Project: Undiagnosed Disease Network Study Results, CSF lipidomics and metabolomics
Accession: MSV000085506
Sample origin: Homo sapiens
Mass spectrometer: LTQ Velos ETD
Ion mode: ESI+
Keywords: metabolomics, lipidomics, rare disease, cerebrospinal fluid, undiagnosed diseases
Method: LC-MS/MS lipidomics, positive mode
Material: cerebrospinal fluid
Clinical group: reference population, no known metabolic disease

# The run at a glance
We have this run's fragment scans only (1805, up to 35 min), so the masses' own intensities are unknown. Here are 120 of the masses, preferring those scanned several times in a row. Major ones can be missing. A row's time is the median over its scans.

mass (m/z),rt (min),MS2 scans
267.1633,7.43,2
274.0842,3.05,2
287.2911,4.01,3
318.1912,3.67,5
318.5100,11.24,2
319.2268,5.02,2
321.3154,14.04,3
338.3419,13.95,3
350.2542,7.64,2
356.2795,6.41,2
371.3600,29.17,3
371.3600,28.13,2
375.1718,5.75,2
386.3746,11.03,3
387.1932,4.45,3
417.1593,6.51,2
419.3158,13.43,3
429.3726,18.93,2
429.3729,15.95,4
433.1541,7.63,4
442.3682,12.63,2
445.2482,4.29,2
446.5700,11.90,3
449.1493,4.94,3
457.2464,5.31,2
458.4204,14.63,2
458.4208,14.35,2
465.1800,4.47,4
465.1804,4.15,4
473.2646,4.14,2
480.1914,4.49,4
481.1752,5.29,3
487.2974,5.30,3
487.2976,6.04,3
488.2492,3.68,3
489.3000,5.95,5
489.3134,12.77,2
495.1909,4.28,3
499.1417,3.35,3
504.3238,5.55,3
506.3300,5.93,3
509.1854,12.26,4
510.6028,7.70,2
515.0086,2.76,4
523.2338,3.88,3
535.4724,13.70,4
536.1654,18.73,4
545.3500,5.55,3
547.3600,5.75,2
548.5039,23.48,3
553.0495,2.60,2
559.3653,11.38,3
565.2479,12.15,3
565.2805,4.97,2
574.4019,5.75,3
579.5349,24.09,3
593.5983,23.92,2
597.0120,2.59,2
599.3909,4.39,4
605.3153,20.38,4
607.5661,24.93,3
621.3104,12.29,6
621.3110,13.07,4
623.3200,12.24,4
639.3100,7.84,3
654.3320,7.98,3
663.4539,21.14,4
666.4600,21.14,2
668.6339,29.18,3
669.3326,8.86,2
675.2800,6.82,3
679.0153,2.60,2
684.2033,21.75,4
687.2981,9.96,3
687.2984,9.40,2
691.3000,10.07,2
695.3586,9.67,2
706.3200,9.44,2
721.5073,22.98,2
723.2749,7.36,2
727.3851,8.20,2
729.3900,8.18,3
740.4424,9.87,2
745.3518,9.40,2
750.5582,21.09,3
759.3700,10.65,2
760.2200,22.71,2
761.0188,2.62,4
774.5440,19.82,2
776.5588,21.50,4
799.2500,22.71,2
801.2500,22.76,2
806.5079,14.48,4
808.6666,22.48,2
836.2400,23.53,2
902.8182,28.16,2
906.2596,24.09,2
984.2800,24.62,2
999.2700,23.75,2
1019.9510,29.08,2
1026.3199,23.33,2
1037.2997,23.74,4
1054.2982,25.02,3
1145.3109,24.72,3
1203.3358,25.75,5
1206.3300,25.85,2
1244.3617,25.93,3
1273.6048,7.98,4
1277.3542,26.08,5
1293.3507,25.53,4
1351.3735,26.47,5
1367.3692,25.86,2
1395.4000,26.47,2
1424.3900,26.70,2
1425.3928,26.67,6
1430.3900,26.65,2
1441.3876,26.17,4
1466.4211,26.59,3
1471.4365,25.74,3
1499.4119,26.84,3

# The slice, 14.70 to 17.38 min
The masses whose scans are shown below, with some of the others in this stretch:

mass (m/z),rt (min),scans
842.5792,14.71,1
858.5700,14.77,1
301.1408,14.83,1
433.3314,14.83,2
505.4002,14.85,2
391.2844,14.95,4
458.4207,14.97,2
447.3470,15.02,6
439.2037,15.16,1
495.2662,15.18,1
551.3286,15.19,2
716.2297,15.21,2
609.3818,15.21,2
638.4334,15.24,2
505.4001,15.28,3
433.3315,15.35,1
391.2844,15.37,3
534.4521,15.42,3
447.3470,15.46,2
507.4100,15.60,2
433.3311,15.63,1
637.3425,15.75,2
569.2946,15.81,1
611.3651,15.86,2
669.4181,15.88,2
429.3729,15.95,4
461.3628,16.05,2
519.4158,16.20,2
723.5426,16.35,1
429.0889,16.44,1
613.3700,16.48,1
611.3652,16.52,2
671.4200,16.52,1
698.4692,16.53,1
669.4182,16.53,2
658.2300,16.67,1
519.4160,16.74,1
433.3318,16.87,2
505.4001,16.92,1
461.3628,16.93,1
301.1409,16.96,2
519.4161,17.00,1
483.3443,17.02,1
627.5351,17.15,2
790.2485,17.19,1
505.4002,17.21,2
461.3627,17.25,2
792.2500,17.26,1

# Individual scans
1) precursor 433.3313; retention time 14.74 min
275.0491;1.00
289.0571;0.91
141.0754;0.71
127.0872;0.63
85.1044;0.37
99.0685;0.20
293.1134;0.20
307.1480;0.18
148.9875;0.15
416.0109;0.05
Best ion formula, uncertain: C27H45O4+. This scan alone may not settle the call. Much of the strong signal is not assigned to this ion.

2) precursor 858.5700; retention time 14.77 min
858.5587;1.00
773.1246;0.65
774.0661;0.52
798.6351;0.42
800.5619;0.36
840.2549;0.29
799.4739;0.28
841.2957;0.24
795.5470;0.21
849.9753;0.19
No formula scored well. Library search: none.

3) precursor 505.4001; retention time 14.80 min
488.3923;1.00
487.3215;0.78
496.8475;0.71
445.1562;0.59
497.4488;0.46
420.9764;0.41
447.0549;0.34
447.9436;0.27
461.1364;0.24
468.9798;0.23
Best ion formula, uncertain: C30H53N2O4+. This scan alone may not settle the call. Much of the strong signal is not assigned to this ion.

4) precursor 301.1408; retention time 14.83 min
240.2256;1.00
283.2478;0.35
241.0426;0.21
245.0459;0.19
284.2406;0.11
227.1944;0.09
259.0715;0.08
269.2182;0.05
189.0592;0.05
Ion formula C16H22NaO4+; adduct and structure open. This ion alone may not settle the call.

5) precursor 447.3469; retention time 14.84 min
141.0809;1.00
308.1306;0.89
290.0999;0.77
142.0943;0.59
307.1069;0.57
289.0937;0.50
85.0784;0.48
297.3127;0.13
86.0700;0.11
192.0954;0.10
Best ion formula, uncertain: C28H47O4+. This scan alone may not settle the call. Much of the strong signal is not assigned to this ion.

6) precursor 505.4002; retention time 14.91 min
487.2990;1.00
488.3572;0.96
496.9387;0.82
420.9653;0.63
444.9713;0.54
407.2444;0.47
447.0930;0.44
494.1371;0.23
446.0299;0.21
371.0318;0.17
Best ion formula, uncertain: C30H53N2O4+. This scan alone may not settle the call. Much of the strong signal is not assigned to this ion.

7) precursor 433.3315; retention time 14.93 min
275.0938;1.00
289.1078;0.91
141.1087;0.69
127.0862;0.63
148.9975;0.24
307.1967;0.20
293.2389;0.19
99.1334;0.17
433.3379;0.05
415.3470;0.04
Best ion formula, uncertain: C27H45O4+. This scan alone may not settle the call. Much of the strong signal is not assigned to this ion.

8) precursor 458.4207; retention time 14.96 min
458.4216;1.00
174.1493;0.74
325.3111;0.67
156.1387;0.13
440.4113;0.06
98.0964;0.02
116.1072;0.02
C27H56NO4+; most likely C27H55NO4 as [M+H]+. No structure assigned. Class: Fatty Acyls.
Fragment ions:
- 156.1387 = C9H18NO+
- 174.1493 = C9H20NO2+
- 325.3111 = C21H41O2+
- 440.4113 = C27H54NO3+ (loss of H2O)
- 458.4216 = precursor
Ranked candidates for C27H55NO4 [M+H]+:
- CCCCCCCCCCCCCCCCCC(=O)OC(C)CN(CC(C)O)CC(C)O (in silico) 0.10
- none of these 0.90

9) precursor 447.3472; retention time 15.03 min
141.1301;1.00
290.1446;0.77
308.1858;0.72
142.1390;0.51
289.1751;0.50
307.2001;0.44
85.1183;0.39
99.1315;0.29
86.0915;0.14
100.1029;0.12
Best ion formula, uncertain: C28H47O4+. This scan alone may not settle the call. Much of the strong signal is not assigned to this ion.

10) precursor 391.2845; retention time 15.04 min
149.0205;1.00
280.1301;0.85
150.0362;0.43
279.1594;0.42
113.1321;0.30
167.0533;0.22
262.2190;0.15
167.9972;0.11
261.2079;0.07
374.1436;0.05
Ion formula C24H39O4+; adduct and structure open. Much of the strong signal is not assigned to this ion.

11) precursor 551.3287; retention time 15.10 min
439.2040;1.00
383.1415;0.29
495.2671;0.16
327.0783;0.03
[M+H]+ of C34H47O4P; best candidate, uncertain: bis(2,4-ditert-butylphenyl) phenyl phosphate, CC(C)(C)c1ccc(OP(=O)(Oc2ccccc2)Oc2ccc(C(C)(C)C)cc2C(C)(C)C)c(C(C)(C)C)c1. Class: Organic phosphoric acids and derivatives.
Fragment ions:
- 383.1415 = C22H24O4P+
- 439.2040 = C26H32O4P+
- 495.2671 = C30H40O4P+ (loss of C4H8)
Ranked candidates for C34H47O4P [M+H]+:
- bis(2,4-ditert-butylphenyl) phenyl phosphate, CC(C)(C)c1ccc(OP(=O)(Oc2ccccc2)Oc2ccc(C(C)(C)C)cc2C(C)(C)C)c(C(C)(C)C)c1 0.55
- none of these 0.45

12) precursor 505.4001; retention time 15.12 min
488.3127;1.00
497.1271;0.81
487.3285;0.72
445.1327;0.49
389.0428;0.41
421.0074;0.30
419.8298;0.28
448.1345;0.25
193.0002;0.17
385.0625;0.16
Best ion formula, uncertain: C30H53N2O4+. This scan alone may not settle the call. Much of the strong signal is not assigned to this ion.

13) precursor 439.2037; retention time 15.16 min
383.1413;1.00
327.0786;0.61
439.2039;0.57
C26H32O4P+; most likely C26H31O4P as [M+H]+. No structure assigned.
Fragment ions:
- 327.0786 = C18H16O4P+
- 383.1413 = C22H24O4P+ (loss of C4H8)
- 439.2039 = precursor

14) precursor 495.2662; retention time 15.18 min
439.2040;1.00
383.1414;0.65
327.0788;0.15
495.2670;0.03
[M+H]+ of C30H39O4P; best candidate, uncertain: tris(4-tert-butylphenyl) phosphate, CC(C)(C)c1ccc(OP(=O)(Oc2ccc(C(C)(C)C)cc2)Oc2ccc(C(C)(C)C)cc2)cc1. Class: Organic phosphoric acids and derivatives.
Fragment ions:
- 327.0788 = C18H16O4P+
- 383.1414 = C22H24O4P+
- 439.2040 = C26H32O4P+ (loss of C4H8)
- 495.2670 = precursor
Ranked candidates for C30H39O4P [M+H]+:
- tris(4-tert-butylphenyl) phosphate, CC(C)(C)c1ccc(OP(=O)(Oc2ccc(C(C)(C)C)cc2)Oc2ccc(C(C)(C)C)cc2)cc1 0.53
- Tris(tert-butylphenyl) phosphate, CC(C)(C)c1ccccc1OP(=O)(Oc1ccccc1C(C)(C)C)Oc1ccccc1C(C)(C)C 0.09
- tris[4-(2-methylpropyl)phenyl] phosphate, CC(C)Cc1ccc(OP(=O)(Oc2ccc(CC(C)C)cc2)Oc2ccc(CC(C)C)cc2)cc1 0.06
- none of these 0.32

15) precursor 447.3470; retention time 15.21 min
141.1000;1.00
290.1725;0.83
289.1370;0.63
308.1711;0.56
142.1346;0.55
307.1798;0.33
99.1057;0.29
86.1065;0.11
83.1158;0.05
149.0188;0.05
Best ion formula, uncertain: C28H47O4+. This scan alone may not settle the call. Much of the strong signal is not assigned to this ion.

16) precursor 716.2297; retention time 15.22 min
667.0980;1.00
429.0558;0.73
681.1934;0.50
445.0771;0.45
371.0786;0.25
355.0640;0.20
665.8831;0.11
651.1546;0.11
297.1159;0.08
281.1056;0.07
Likely siloxane background ion. This scan alone may not settle the call.

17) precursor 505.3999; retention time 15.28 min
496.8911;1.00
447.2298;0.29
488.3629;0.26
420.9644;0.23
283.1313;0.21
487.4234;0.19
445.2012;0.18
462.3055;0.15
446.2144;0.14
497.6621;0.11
Best ion formula, uncertain: C30H53N2O4+. This scan alone may not settle the call. Much of the strong signal is not assigned to this ion.

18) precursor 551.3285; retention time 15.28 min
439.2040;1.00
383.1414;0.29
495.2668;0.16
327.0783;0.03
[M+H]+ of C34H47O4P; best candidate, uncertain: bis(2,4-ditert-butylphenyl) phenyl phosphate, CC(C)(C)c1ccc(OP(=O)(Oc2ccccc2)Oc2ccc(C(C)(C)C)cc2C(C)(C)C)c(C(C)(C)C)c1. Class: Organic phosphoric acids and derivatives.
Fragment ions:
- 383.1414 = C22H24O4P+
- 439.2040 = C26H32O4P+
- 495.2668 = C30H40O4P+ (loss of C4H8)
Ranked candidates for C34H47O4P [M+H]+:
- bis(2,4-ditert-butylphenyl) phenyl phosphate, CC(C)(C)c1ccc(OP(=O)(Oc2ccccc2)Oc2ccc(C(C)(C)C)cc2C(C)(C)C)c(C(C)(C)C)c1 0.55
- none of these 0.45

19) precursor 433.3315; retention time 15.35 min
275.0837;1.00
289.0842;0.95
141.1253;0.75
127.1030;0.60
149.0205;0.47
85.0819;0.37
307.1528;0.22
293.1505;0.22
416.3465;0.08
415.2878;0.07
Best ion formula, uncertain: C27H45O4+. This scan alone may not settle the call. Much of the strong signal is not assigned to this ion.

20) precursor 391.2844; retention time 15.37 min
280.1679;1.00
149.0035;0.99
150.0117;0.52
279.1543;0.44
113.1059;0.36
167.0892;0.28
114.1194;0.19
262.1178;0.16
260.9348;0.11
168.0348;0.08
Best ion formula, uncertain: C24H39O4+. Much of the strong signal is not assigned to this ion.

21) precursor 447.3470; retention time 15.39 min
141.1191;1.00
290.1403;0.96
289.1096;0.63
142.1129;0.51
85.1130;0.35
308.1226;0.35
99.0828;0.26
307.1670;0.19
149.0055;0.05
Best ion formula, uncertain: C28H47O4+. This scan alone may not settle the call. Much of the strong signal is not assigned to this ion.

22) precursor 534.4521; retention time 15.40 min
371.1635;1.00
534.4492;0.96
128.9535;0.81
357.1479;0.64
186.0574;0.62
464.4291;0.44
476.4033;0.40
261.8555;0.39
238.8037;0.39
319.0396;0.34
Best ion formula, uncertain: C33H60NO4+. This scan alone may not settle the call. Much of the strong signal is not assigned to this ion.

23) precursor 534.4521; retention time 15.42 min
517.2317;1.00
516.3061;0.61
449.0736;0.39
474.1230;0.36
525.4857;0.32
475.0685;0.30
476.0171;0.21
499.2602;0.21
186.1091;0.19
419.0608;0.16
Best ion formula, uncertain: C33H60NO4+. This scan alone may not settle the call. Much of the strong signal is not assigned to this ion.

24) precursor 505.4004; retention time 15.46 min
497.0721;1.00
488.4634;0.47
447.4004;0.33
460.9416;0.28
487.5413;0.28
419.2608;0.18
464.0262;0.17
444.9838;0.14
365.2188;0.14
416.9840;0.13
Best ion formula, uncertain: C30H53N2O4+. This scan alone may not settle the call. Much of the strong signal is not assigned to this ion.

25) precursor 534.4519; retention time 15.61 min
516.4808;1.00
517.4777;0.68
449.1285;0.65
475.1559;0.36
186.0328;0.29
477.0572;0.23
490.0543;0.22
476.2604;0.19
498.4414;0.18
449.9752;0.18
Best ion formula, uncertain: C33H60NO4+. This scan alone may not settle the call. Much of the strong signal is not assigned to this ion.

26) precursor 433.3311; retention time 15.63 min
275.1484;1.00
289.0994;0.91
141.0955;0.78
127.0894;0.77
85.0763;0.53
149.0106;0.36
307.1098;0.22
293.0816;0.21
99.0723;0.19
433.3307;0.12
Best ion formula, uncertain: C27H45O4+. This scan alone may not settle the call. Much of the strong signal is not assigned to this ion.

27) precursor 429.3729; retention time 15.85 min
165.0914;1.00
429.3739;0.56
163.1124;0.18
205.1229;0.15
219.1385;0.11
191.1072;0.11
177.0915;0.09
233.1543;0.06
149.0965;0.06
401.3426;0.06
Ion formula C29H49O2+; adduct and structure open. Class: Prenol lipids.
Fragment ions:
- 149.0965 = C10H13O+
- 163.1124 = C11H15O+
- 165.0914 = C10H13O2+
- 177.0915 = C11H13O2+
- 191.1072 = C12H15O2+
- 205.1229 = C13H17O2+
- 219.1385 = C14H19O2+
- 233.1543 = C15H21O2+
- 401.3426 = C27H45O2+ (loss of C2H4)
- 429.3739 = precursor

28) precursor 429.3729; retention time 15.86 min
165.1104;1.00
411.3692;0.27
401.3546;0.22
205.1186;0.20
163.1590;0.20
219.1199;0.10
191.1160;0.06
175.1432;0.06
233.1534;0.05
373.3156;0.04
Best ion formula, uncertain: C29H49O2+. Much of the strong signal is not assigned to this ion.

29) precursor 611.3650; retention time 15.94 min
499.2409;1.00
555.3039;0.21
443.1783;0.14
Best ion formula, uncertain: C40H52O3P+. Class: Benzene and substituted derivatives.
Fragment ions:
- 443.1783 = C28H28O3P+
- 499.2409 = C32H36O3P+
- 555.3039 = C36H44O3P+ (loss of C4H8)
Ranked candidates for C40H51O3P [M+H]+:
- CC(C)(C)c1ccc(OP(Oc2ccc(-c3ccccc3)cc2)Oc2ccc(C(C)(C)C)cc2C(C)(C)C)c(C(C)(C)C)c1 (in silico) 0.10
- none of these 0.90

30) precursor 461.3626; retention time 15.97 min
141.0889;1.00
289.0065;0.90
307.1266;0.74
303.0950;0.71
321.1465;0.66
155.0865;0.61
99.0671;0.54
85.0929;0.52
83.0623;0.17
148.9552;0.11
Ion formula C29H49O4+; adduct and structure open. This scan alone may not settle the call. Much of the strong signal is not assigned to this ion.

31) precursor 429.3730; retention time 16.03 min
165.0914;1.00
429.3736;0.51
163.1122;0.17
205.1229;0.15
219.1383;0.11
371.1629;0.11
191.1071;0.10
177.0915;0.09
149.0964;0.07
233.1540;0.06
Ion formula C29H49O2+; adduct and structure open. Class: Prenol lipids.
Fragment ions:
- 149.0964 = C10H13O+
- 163.1122 = C11H15O+
- 165.0914 = C10H13O2+
- 177.0915 = C11H13O2+
- 191.1071 = C12H15O2+
- 205.1229 = C13H17O2+
- 219.1383 = C14H19O2+
- 233.1540 = C15H21O2+
- 429.3736 = precursor

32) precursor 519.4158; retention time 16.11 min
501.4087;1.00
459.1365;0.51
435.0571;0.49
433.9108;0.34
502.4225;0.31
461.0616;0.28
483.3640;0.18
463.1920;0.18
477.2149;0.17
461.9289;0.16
Best ion formula, uncertain: C31H55N2O4+. This scan alone may not settle the call.

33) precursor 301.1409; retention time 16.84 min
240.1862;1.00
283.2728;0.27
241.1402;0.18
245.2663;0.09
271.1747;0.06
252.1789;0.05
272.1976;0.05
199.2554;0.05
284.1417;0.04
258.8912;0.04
Best ion formula, uncertain: C16H22NaO4+.

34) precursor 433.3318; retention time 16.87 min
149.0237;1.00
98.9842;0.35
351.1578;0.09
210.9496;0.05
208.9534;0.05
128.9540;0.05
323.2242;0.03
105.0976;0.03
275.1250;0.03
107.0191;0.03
Best ion formula, uncertain: C27H45O4+.
Fragment ions:
- 149.0237 = C8H5O3+
Ranked candidates for C27H44O4 [M+H]+:
- 2-O-decyl 1-O-nonyl benzene-1,2-dicarboxylate, CCCCCCCCCCOC(=O)c1ccccc1C(=O)OCCCCCCCCC 0.16
- none of these 0.84

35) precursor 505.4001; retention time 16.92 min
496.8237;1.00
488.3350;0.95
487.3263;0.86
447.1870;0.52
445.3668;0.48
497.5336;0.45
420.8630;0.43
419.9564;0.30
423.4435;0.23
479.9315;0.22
Best ion formula, uncertain: C30H53N2O4+. This scan alone may not settle the call. Much of the strong signal is not assigned to this ion.

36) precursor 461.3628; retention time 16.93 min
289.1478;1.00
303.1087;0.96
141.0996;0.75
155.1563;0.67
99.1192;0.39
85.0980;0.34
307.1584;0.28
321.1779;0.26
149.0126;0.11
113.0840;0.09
Best ion formula, uncertain: C29H49O4+. This scan alone may not settle the call. Much of the strong signal is not assigned to this ion.

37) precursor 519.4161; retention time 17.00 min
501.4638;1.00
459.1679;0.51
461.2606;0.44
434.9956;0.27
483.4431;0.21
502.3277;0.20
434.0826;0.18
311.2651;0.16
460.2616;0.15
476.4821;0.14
Best ion formula, uncertain: C31H55N2O4+. This scan alone may not settle the call.

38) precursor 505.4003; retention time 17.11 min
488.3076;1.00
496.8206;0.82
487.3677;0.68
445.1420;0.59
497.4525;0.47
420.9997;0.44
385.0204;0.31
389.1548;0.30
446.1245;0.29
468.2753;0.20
Best ion formula, uncertain: C30H53N2O4+. This scan alone may not settle the call. Much of the strong signal is not assigned to this ion.

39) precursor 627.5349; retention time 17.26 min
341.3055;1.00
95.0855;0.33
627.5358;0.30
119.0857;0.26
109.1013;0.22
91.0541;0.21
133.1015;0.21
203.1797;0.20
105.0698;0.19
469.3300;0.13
Best ion formula, uncertain: C41H71O4+.
Fragment ions:
- 91.0541 = C7H7+
- 95.0855 = C7H11+
- 105.0698 = C8H9+
- 109.1013 = C8H13+
- 119.0857 = C9H11+
- 133.1015 = C10H13+
- 203.1797 = C15H23+
- 341.3055 = C21H41O3+
- 627.5358 = precursor

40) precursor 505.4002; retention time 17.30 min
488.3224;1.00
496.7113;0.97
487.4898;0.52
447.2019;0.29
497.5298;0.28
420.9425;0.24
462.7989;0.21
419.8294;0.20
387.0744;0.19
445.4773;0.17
Best ion formula, uncertain: C30H53N2O4+. This scan alone may not settle the call. Much of the strong signal is not assigned to this ion.

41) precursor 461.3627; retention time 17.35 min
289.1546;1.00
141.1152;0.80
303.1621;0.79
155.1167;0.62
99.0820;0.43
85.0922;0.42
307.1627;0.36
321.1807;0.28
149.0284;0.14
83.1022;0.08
Best ion formula, uncertain: C29H49O4+. This scan alone may not settle the call. Much of the strong signal is not assigned to this ion.

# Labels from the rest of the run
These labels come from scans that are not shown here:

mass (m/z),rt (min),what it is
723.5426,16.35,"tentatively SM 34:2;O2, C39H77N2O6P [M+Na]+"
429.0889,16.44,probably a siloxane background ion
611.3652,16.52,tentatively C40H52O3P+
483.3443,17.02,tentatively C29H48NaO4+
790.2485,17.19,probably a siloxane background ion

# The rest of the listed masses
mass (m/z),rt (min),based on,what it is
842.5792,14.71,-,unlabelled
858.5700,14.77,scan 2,unlabelled
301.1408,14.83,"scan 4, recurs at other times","probably C16H22NaO4+ (perhaps background, or a peak's tail)"
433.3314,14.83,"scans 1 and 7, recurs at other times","tentatively C27H45O4+ (the spectrum may be mixed) (perhaps background, or a peak's tail)"
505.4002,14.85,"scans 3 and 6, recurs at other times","tentatively C30H53N2O4+ (the spectrum may be mixed) (perhaps background, or a peak's tail)"
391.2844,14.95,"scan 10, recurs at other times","probably C24H39O4+ (the spectrum may be mixed) (perhaps background, or a peak's tail)"
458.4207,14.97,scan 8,probably C27H55NO4 [M+H]+
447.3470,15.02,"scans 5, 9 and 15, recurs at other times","tentatively C28H47O4+ (the spectrum may be mixed) (perhaps background, or a peak's tail)"
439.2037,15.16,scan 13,probably C26H31O4P [M+H]+
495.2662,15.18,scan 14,"tentatively tris(4-tert-butylphenyl) phosphate, C30H39O4P [M+H]+, usually a lab contaminant"
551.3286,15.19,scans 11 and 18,"tentatively bis(2,4-ditert-butylphenyl) phenyl phosphate, C34H47O4P [M+H]+, usually a lab contaminant"
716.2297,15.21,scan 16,probably a siloxane background ion
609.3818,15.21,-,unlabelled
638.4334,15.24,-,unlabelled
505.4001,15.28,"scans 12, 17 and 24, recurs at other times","tentatively C30H53N2O4+ (the spectrum may be mixed) (perhaps background, or a peak's tail)"
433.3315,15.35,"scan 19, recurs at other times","tentatively C27H45O4+ (the spectrum may be mixed) (perhaps background, or a peak's tail)"
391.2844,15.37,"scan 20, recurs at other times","tentatively C24H39O4+ (the spectrum may be mixed) (perhaps background, or a peak's tail)"
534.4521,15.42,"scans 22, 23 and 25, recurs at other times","tentatively C33H60NO4+ (the spectrum may be mixed) (perhaps background, or a peak's tail)"
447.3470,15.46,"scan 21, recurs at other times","tentatively C28H47O4+ (the spectrum may be mixed) (perhaps background, or a peak's tail)"
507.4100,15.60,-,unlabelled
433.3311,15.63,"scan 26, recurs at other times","tentatively C27H45O4+ (the spectrum may be mixed) (perhaps background, or a peak's tail)"
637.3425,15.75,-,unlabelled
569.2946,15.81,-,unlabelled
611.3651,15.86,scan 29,tentatively C40H52O3P+
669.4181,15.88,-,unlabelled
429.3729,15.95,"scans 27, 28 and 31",C29H49O2+
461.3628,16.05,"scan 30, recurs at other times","probably C29H49O4+ (the spectrum may be mixed) (perhaps background, or a peak's tail)"
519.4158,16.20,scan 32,tentatively C31H55N2O4+
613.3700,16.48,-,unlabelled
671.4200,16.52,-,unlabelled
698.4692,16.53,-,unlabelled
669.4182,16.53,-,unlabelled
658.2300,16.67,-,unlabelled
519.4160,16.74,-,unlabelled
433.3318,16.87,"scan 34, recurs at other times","tentatively C27H45O4+ (perhaps background, or a peak's tail)"
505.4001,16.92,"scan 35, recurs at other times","tentatively C30H53N2O4+ (the spectrum may be mixed) (perhaps background, or a peak's tail)"
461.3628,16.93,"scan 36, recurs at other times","tentatively C29H49O4+ (the spectrum may be mixed) (perhaps background, or a peak's tail)"
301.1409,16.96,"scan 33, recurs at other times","tentatively C16H22NaO4+ (perhaps background, or a peak's tail)"
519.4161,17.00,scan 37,tentatively C31H55N2O4+
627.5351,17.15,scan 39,tentatively C41H71O4+
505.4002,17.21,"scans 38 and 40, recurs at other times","tentatively C30H53N2O4+ (the spectrum may be mixed) (perhaps background, or a peak's tail)"
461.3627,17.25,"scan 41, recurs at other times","tentatively C29H49O4+ (the spectrum may be mixed) (perhaps background, or a peak's tail)"
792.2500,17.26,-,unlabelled